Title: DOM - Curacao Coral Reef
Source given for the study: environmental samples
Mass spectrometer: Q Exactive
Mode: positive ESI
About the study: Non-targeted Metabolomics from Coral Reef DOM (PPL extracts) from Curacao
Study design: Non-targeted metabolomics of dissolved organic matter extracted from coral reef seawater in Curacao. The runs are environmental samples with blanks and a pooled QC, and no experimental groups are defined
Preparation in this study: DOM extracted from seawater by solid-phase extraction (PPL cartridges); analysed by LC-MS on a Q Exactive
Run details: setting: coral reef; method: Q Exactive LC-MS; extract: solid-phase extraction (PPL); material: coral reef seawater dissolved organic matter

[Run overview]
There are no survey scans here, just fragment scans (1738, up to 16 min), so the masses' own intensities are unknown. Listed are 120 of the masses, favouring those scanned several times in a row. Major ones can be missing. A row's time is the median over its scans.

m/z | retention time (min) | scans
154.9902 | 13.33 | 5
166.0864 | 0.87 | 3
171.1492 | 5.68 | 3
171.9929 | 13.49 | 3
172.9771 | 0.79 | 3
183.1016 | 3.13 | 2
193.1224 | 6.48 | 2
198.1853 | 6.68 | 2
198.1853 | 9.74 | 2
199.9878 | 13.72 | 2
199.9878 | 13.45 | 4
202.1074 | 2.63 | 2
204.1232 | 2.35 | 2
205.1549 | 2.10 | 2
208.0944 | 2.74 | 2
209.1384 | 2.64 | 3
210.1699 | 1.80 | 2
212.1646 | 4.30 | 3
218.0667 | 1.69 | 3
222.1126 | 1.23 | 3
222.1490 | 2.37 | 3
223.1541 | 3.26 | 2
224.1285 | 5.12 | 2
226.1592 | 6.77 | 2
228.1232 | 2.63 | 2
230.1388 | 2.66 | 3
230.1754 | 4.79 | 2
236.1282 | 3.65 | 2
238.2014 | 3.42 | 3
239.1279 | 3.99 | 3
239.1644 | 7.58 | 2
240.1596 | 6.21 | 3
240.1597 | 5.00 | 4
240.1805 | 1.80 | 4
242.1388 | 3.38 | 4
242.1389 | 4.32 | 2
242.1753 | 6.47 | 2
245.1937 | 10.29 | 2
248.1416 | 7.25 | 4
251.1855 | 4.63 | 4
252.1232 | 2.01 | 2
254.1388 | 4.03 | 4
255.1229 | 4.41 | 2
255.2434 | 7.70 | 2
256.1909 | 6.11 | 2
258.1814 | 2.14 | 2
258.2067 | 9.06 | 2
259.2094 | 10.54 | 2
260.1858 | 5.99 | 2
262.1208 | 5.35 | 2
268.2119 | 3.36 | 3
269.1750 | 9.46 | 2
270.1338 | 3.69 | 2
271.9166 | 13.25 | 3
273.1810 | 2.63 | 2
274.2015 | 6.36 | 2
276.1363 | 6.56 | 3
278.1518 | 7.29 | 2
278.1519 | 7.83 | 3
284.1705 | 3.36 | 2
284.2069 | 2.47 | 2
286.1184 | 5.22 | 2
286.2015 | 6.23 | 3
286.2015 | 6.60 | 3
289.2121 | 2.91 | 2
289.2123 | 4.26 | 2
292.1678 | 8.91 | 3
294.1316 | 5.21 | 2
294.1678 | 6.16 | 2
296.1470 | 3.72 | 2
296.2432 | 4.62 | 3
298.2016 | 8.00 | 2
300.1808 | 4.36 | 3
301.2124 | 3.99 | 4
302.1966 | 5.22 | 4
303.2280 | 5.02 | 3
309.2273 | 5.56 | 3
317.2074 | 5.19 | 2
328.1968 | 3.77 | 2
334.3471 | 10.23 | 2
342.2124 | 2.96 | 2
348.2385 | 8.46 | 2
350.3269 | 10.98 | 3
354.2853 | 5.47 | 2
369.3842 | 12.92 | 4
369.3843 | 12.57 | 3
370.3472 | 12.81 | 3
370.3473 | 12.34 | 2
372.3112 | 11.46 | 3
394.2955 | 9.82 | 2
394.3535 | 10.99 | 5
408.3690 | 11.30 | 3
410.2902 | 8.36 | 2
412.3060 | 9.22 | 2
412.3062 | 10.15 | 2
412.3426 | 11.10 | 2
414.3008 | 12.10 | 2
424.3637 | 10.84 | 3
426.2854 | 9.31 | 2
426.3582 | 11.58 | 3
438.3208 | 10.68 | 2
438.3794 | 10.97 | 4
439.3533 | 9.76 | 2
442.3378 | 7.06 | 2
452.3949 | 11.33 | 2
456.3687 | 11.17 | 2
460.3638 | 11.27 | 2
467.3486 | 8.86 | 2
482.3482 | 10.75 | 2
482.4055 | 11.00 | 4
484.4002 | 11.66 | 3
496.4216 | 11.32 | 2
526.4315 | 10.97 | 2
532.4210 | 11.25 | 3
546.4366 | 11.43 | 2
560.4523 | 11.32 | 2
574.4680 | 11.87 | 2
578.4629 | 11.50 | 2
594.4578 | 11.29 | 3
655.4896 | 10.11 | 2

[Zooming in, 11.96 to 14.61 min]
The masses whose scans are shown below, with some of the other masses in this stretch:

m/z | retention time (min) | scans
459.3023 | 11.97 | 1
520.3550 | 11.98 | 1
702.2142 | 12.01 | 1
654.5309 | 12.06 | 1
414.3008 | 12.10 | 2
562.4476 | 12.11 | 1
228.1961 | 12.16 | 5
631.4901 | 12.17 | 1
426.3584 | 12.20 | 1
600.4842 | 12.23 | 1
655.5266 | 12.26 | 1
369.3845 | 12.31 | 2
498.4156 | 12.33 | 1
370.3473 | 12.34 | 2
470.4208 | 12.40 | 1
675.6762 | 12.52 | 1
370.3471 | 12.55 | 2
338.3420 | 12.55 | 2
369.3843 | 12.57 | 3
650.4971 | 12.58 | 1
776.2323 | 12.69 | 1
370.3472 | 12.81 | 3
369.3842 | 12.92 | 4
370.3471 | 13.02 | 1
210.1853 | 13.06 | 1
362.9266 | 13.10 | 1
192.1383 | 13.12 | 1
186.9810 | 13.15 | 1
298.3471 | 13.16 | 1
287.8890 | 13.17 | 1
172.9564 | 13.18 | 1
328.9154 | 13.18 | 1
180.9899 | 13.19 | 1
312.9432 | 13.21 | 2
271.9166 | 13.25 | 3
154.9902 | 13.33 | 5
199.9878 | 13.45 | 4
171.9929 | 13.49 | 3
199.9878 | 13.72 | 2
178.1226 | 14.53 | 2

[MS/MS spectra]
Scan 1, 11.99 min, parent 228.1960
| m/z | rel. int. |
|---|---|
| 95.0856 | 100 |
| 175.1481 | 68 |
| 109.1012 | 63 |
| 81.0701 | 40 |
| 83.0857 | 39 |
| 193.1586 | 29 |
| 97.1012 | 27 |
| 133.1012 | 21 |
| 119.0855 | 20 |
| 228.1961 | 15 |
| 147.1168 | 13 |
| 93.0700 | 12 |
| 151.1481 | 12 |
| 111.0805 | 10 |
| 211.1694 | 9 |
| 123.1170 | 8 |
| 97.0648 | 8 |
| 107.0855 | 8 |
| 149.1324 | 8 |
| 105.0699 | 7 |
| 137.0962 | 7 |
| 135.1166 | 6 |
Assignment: Composition C13H26NO2+; not identified further. Class: Fatty Acyls.
Peak formulas, by exact mass:
81.0701 C6H9+
83.0857 C6H11+
93.0700 C7H9+
95.0856 C7H11+
97.0648 C6H9O+
97.1012 C7H13+
105.0699 C8H9+
107.0855 C8H11+
109.1012 C8H13+
111.0805 C7H11O+
119.0855 C9H11+
123.1170 C9H15+
133.1012 C10H13+
135.1166 C10H15+
147.1168 C11H15+
149.1324 C11H17+
151.1481 C11H19+ (C2H7NO2 lost)
175.1481 C13H19+ (2 H2O + NH3 lost)
193.1586 C13H21O+ (H2O + NH3 lost)
211.1694 C13H23O2+ (NH3 lost)
228.1961 C13H26NO2+ (precursor)

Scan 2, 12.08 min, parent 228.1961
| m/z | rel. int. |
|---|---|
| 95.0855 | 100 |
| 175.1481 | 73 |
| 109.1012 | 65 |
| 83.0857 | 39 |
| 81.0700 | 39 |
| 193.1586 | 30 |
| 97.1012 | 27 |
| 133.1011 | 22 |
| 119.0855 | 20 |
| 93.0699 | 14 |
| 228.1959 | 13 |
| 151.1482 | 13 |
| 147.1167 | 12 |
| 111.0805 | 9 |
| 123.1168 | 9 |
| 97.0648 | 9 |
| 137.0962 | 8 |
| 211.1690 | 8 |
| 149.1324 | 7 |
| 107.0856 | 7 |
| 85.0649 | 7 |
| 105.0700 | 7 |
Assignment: Composition C13H26NO2+; not identified further. Class: Fatty Acyls.
Peak formulas, by exact mass:
81.0700 C6H9+
83.0857 C6H11+
85.0649 C5H9O+
93.0699 C7H9+
95.0855 C7H11+
97.0648 C6H9O+
97.1012 C7H13+
105.0700 C8H9+
107.0856 C8H11+
109.1012 C8H13+
111.0805 C7H11O+
119.0855 C9H11+
123.1168 C9H15+
133.1011 C10H13+
147.1167 C11H15+
149.1324 C11H17+
151.1482 C11H19+ (C2H7NO2 lost)
175.1481 C13H19+ (2 H2O + NH3 lost)
193.1586 C13H21O+ (H2O + NH3 lost)
211.1690 C13H23O2+ (NH3 lost)
228.1959 C13H26NO2+ (precursor)

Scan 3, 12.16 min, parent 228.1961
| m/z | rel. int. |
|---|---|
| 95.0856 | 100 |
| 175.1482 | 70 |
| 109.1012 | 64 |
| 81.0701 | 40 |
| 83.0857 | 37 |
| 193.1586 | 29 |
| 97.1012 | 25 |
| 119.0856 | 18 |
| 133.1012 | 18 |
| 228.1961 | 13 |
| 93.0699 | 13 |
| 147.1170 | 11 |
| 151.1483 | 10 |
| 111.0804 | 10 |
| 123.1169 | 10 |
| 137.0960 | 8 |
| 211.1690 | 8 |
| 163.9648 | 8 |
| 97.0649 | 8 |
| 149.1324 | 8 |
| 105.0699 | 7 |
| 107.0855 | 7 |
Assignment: Composition C13H26NO2+; not identified further.
Peak formulas, by exact mass:
81.0701 C6H9+
83.0857 C6H11+
93.0699 C7H9+
95.0856 C7H11+
97.0649 C6H9O+
97.1012 C7H13+
105.0699 C8H9+
107.0855 C8H11+
109.1012 C8H13+
111.0804 C7H11O+
119.0856 C9H11+
123.1169 C9H15+
133.1012 C10H13+
147.1170 C11H15+
149.1324 C11H17+
151.1483 C11H19+ (C2H7NO2 lost)
175.1482 C13H19+ (2 H2O + NH3 lost)
193.1586 C13H21O+ (H2O + NH3 lost)
211.1690 C13H23O2+ (NH3 lost)
228.1961 C13H26NO2+ (precursor)

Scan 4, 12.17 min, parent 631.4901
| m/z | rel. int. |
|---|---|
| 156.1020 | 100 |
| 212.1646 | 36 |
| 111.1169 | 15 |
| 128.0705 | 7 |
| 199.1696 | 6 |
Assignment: Candidate ion formulas, none certain: C34H67N2O8+ 0.79. If C34H67N2O8+: fragments: 212.1646 C12H22NO2+, 199.1696 C12H23O2+, 156.1020 C8H14NO2+, 128.0705 C6H10NO2+, 111.1169 C8H15+.

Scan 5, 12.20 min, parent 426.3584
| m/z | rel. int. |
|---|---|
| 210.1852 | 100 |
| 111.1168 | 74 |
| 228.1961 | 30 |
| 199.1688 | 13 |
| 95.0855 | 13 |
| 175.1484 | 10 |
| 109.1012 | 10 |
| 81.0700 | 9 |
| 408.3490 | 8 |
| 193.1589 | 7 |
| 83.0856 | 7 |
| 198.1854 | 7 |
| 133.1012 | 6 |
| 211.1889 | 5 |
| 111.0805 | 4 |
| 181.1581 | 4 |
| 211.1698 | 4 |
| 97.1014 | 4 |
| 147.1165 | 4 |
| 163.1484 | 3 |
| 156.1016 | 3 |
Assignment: Best ion formula, uncertain: C25H48NO4+.
Peak formulas, by exact mass:
81.0700 C6H9+
83.0856 C6H11+
95.0855 C7H11+
109.1012 C8H13+
111.0805 C7H11O+
111.1168 C8H15+
133.1012 C10H13+
175.1484 C13H19+
181.1581 C12H21O+
193.1589 C13H21O+
198.1854 C12H24NO+
199.1688 C12H23O2+
210.1852 C13H24NO+
228.1961 C13H26NO2+

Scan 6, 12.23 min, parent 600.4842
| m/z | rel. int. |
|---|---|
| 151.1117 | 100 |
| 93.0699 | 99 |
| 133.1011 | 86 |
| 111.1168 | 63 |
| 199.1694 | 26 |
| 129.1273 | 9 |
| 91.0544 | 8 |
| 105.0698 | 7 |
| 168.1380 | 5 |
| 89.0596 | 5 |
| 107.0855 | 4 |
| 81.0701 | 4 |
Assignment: Best ion formula, uncertain: C34H66NO7+. Another ion of the same compound would help confirm this.
Peak formulas, by exact mass:
91.0544 C7H7+
93.0699 C7H9+
105.0698 C8H9+
107.0855 C8H11+
111.1168 C8H15+
129.1273 C8H17O+
133.1011 C10H13+
151.1117 C10H15O+
168.1380 C10H18NO+
199.1694 C12H23O2+

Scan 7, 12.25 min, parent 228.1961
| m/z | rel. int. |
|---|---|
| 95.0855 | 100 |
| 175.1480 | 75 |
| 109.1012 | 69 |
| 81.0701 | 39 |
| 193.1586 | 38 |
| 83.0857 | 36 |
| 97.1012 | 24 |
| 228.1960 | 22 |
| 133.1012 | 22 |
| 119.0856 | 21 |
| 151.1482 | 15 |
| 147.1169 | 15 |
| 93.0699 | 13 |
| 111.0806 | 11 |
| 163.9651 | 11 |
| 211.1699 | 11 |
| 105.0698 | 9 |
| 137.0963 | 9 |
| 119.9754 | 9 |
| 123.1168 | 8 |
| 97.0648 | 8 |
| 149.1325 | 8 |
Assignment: Composition C13H26NO2+; not identified further.
Peak formulas, by exact mass:
81.0701 C6H9+
83.0857 C6H11+
93.0699 C7H9+
95.0855 C7H11+
97.0648 C6H9O+
97.1012 C7H13+
105.0698 C8H9+
109.1012 C8H13+
111.0806 C7H11O+
119.0856 C9H11+
123.1168 C9H15+
133.1012 C10H13+
147.1169 C11H15+
149.1325 C11H17+
151.1482 C11H19+ (C2H7NO2 lost)
175.1480 C13H19+ (2 H2O + NH3 lost)
193.1586 C13H21O+ (H2O + NH3 lost)
211.1699 C13H23O2+ (NH3 lost)
228.1960 C13H26NO2+ (precursor)

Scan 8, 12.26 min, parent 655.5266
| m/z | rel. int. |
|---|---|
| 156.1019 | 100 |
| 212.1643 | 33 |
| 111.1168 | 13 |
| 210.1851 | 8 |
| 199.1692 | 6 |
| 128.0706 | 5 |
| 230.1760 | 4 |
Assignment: Candidate ion formulas, none certain: C37H71N2O7+ 0.80. If C37H71N2O7+: peaks explained: 212.1643 C12H22NO2+, 210.1851 C13H24NO+, 199.1692 C12H23O2+, 156.1019 C8H14NO2+, 128.0706 C6H10NO2+, 111.1168 C8H15+.

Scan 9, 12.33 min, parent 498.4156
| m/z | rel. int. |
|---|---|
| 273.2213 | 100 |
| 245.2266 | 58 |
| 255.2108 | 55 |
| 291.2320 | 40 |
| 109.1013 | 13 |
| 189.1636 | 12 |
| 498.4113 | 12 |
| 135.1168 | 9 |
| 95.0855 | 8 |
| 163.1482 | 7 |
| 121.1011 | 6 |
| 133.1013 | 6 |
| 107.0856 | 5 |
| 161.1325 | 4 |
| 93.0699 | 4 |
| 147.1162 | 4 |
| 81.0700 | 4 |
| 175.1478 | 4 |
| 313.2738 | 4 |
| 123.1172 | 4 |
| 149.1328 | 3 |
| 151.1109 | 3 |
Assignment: Best ion formula, uncertain: C29H56NO5+.
Peak formulas, by exact mass:
93.0699 C7H9+
95.0855 C7H11+
107.0856 C8H11+
109.1013 C8H13+
133.1013 C10H13+
135.1168 C10H15+
147.1162 C11H15+
161.1325 C12H17+
163.1482 C12H19+
189.1636 C14H21+
245.2266 C18H29+
255.2108 C19H27+
273.2213 C19H29O+
498.4113 C29H56NO5+ (precursor)

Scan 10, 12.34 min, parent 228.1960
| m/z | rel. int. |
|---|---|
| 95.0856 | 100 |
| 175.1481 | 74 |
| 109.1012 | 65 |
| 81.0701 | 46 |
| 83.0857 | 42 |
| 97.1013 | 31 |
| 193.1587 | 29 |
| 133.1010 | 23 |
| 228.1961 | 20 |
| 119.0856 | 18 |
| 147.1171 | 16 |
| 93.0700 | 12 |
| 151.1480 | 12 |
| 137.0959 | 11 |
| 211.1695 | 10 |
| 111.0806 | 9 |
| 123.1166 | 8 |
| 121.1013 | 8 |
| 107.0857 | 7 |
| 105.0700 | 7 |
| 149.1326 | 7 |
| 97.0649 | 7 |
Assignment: Composition C13H26NO2+; not identified further.
Peak formulas, by exact mass:
81.0701 C6H9+
83.0857 C6H11+
93.0700 C7H9+
95.0856 C7H11+
97.0649 C6H9O+
97.1013 C7H13+
105.0700 C8H9+
107.0857 C8H11+
109.1012 C8H13+
111.0806 C7H11O+
119.0856 C9H11+
123.1166 C9H15+
133.1010 C10H13+
147.1171 C11H15+
149.1326 C11H17+
151.1480 C11H19+ (C2H7NO2 lost)
175.1481 C13H19+ (2 H2O + NH3 lost)
193.1587 C13H21O+ (H2O + NH3 lost)
211.1695 C13H23O2+ (NH3 lost)
228.1961 C13H26NO2+ (precursor)

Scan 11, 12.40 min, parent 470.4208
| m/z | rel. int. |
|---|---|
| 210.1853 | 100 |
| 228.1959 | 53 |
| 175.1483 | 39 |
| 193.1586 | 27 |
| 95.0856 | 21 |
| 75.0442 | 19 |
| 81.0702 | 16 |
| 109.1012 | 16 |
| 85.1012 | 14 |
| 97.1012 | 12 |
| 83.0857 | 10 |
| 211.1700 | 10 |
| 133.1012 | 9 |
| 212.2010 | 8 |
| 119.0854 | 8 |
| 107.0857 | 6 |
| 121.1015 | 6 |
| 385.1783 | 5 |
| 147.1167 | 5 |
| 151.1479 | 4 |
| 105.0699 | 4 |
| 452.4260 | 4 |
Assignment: Best ion formula, uncertain: C28H56NO4+.
Peak formulas, by exact mass:
75.0442 C3H7O2+
81.0702 C6H9+
83.0857 C6H11+
85.1012 C6H13+
95.0856 C7H11+
97.1012 C7H13+
105.0699 C8H9+
107.0857 C8H11+
109.1012 C8H13+
119.0854 C9H11+
133.1012 C10H13+
147.1167 C11H15+
151.1479 C11H19+
175.1483 C13H19+
193.1586 C13H21O+
210.1853 C13H24NO+
211.1700 C13H23O2+
212.2010 C13H26NO+
228.1959 C13H26NO2+

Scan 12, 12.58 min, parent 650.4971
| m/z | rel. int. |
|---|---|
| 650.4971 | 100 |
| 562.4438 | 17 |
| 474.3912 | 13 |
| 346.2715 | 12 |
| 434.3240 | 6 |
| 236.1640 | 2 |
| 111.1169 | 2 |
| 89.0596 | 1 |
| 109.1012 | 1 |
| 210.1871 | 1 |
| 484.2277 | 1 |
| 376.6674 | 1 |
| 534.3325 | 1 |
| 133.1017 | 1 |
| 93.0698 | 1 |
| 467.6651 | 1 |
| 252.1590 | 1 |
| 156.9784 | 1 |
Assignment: By mass alone: 111.1169 C8H15+, 109.1012 C8H13+, 89.0596 C4H9O2+. Candidate ion formulas, none certain: C36H69NNaO7+ 0.11.

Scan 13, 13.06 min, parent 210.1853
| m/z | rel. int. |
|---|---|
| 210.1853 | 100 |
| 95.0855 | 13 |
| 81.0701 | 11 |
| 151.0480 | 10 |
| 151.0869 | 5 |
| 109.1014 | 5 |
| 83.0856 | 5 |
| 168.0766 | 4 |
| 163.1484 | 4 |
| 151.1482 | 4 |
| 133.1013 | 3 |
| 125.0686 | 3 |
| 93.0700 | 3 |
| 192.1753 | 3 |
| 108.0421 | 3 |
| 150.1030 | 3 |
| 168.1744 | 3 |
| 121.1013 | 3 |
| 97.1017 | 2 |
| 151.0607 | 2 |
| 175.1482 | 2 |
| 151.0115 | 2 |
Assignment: Composition C13H24NO+; not identified further.
Peak formulas, by exact mass:
81.0701 C6H9+
83.0856 C6H11+
93.0700 C7H9+
95.0855 C7H11+
97.1017 C7H13+
109.1014 C8H13+
133.1013 C10H13+
150.1030 C10H14O+•
151.1482 C11H19+ (C2H5NO lost)
163.1484 C12H19+ (CH5NO lost)
168.1744 C11H22N+ (C2H2O lost)
175.1482 C13H19+ (H2O + NH3 lost)
192.1753 C13H22N+ (H2O lost)
210.1853 C13H24NO+ (precursor)

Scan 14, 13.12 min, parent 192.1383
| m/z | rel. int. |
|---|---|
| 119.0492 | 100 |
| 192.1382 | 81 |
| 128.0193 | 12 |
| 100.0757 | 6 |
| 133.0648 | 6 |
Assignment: Composition C12H18NO+; not identified further. Class: Benzene and substituted derivatives.
Peak formulas, by exact mass:
100.0757 C5H10NO+ (C7H8 lost)
119.0492 C8H7O+ (C4H11N lost)
133.0648 C9H9O+ (C3H9N lost)
192.1382 C12H18NO+ (precursor)

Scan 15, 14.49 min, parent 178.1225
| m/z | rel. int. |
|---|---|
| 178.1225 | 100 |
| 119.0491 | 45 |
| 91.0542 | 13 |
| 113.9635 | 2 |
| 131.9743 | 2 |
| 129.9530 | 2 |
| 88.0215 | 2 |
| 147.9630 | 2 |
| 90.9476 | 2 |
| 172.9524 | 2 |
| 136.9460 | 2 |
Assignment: Composition C11H16NO+; not identified further.
Possible structures for C11H16NO [M]+ (probability):
trimethyl(phenacyl)azanium, C[N+](C)(C)CC(=O)c1ccccc1 (0.50)
none of these (0.50)
Peak formulas, by exact mass:
91.0542 C7H7+ (C4H9NO lost)
119.0491 C8H7O+ (C3H9N lost)
178.1225 C11H16NO+ (precursor)

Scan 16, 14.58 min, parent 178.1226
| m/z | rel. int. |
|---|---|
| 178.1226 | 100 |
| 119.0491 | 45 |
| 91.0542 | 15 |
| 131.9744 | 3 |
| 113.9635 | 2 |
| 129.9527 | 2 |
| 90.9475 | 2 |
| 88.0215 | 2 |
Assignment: Composition C11H16NO+; not identified further.
Possible structures for C11H16NO [M]+ (probability):
trimethyl(phenacyl)azanium, C[N+](C)(C)CC(=O)c1ccccc1 (0.51)
none of these (0.49)
Peak formulas, by exact mass:
91.0542 C7H7+ (C4H9NO lost)
119.0491 C8H7O+ (C3H9N lost)
178.1226 C11H16NO+ (precursor)

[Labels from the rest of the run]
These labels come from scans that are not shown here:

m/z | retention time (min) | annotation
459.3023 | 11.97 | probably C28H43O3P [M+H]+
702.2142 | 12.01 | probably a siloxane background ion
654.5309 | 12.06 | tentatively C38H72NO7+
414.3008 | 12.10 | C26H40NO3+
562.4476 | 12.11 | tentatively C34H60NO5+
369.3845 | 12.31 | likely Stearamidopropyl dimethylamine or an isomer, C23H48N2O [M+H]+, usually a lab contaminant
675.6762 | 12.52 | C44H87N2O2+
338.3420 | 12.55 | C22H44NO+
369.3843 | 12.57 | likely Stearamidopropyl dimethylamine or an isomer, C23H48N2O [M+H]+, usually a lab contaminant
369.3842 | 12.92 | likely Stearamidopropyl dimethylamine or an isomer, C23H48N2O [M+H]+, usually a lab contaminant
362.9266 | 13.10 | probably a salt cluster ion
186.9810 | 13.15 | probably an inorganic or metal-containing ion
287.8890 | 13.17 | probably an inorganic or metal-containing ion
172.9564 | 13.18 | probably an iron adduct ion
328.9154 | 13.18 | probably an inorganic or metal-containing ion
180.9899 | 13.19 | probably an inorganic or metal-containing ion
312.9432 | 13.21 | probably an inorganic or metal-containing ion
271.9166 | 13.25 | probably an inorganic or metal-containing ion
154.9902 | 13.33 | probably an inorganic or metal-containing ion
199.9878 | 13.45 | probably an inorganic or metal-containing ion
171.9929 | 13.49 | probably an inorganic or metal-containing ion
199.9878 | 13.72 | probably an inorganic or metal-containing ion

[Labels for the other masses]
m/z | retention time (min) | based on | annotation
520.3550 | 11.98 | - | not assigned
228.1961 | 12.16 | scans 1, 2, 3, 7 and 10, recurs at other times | C13H26NO2+ (perhaps background, or a peak's tail)
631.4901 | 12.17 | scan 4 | not assigned
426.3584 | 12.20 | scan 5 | tentatively C25H48NO4+
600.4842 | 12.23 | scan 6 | tentatively C34H66NO7+
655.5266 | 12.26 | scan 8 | not assigned
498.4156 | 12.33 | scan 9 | tentatively C29H56NO5+
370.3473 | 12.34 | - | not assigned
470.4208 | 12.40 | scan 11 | tentatively C28H56NO4+
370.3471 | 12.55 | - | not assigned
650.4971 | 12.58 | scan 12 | not assigned
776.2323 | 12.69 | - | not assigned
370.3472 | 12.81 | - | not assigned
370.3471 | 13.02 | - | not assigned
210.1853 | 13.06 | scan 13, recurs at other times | C13H24NO+ (perhaps background, or a peak's tail)
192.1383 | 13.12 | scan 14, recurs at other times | C12H18NO+ (perhaps background, or a peak's tail)
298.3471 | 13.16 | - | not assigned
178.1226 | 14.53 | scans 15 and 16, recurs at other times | C11H16NO+ (perhaps background, or a peak's tail)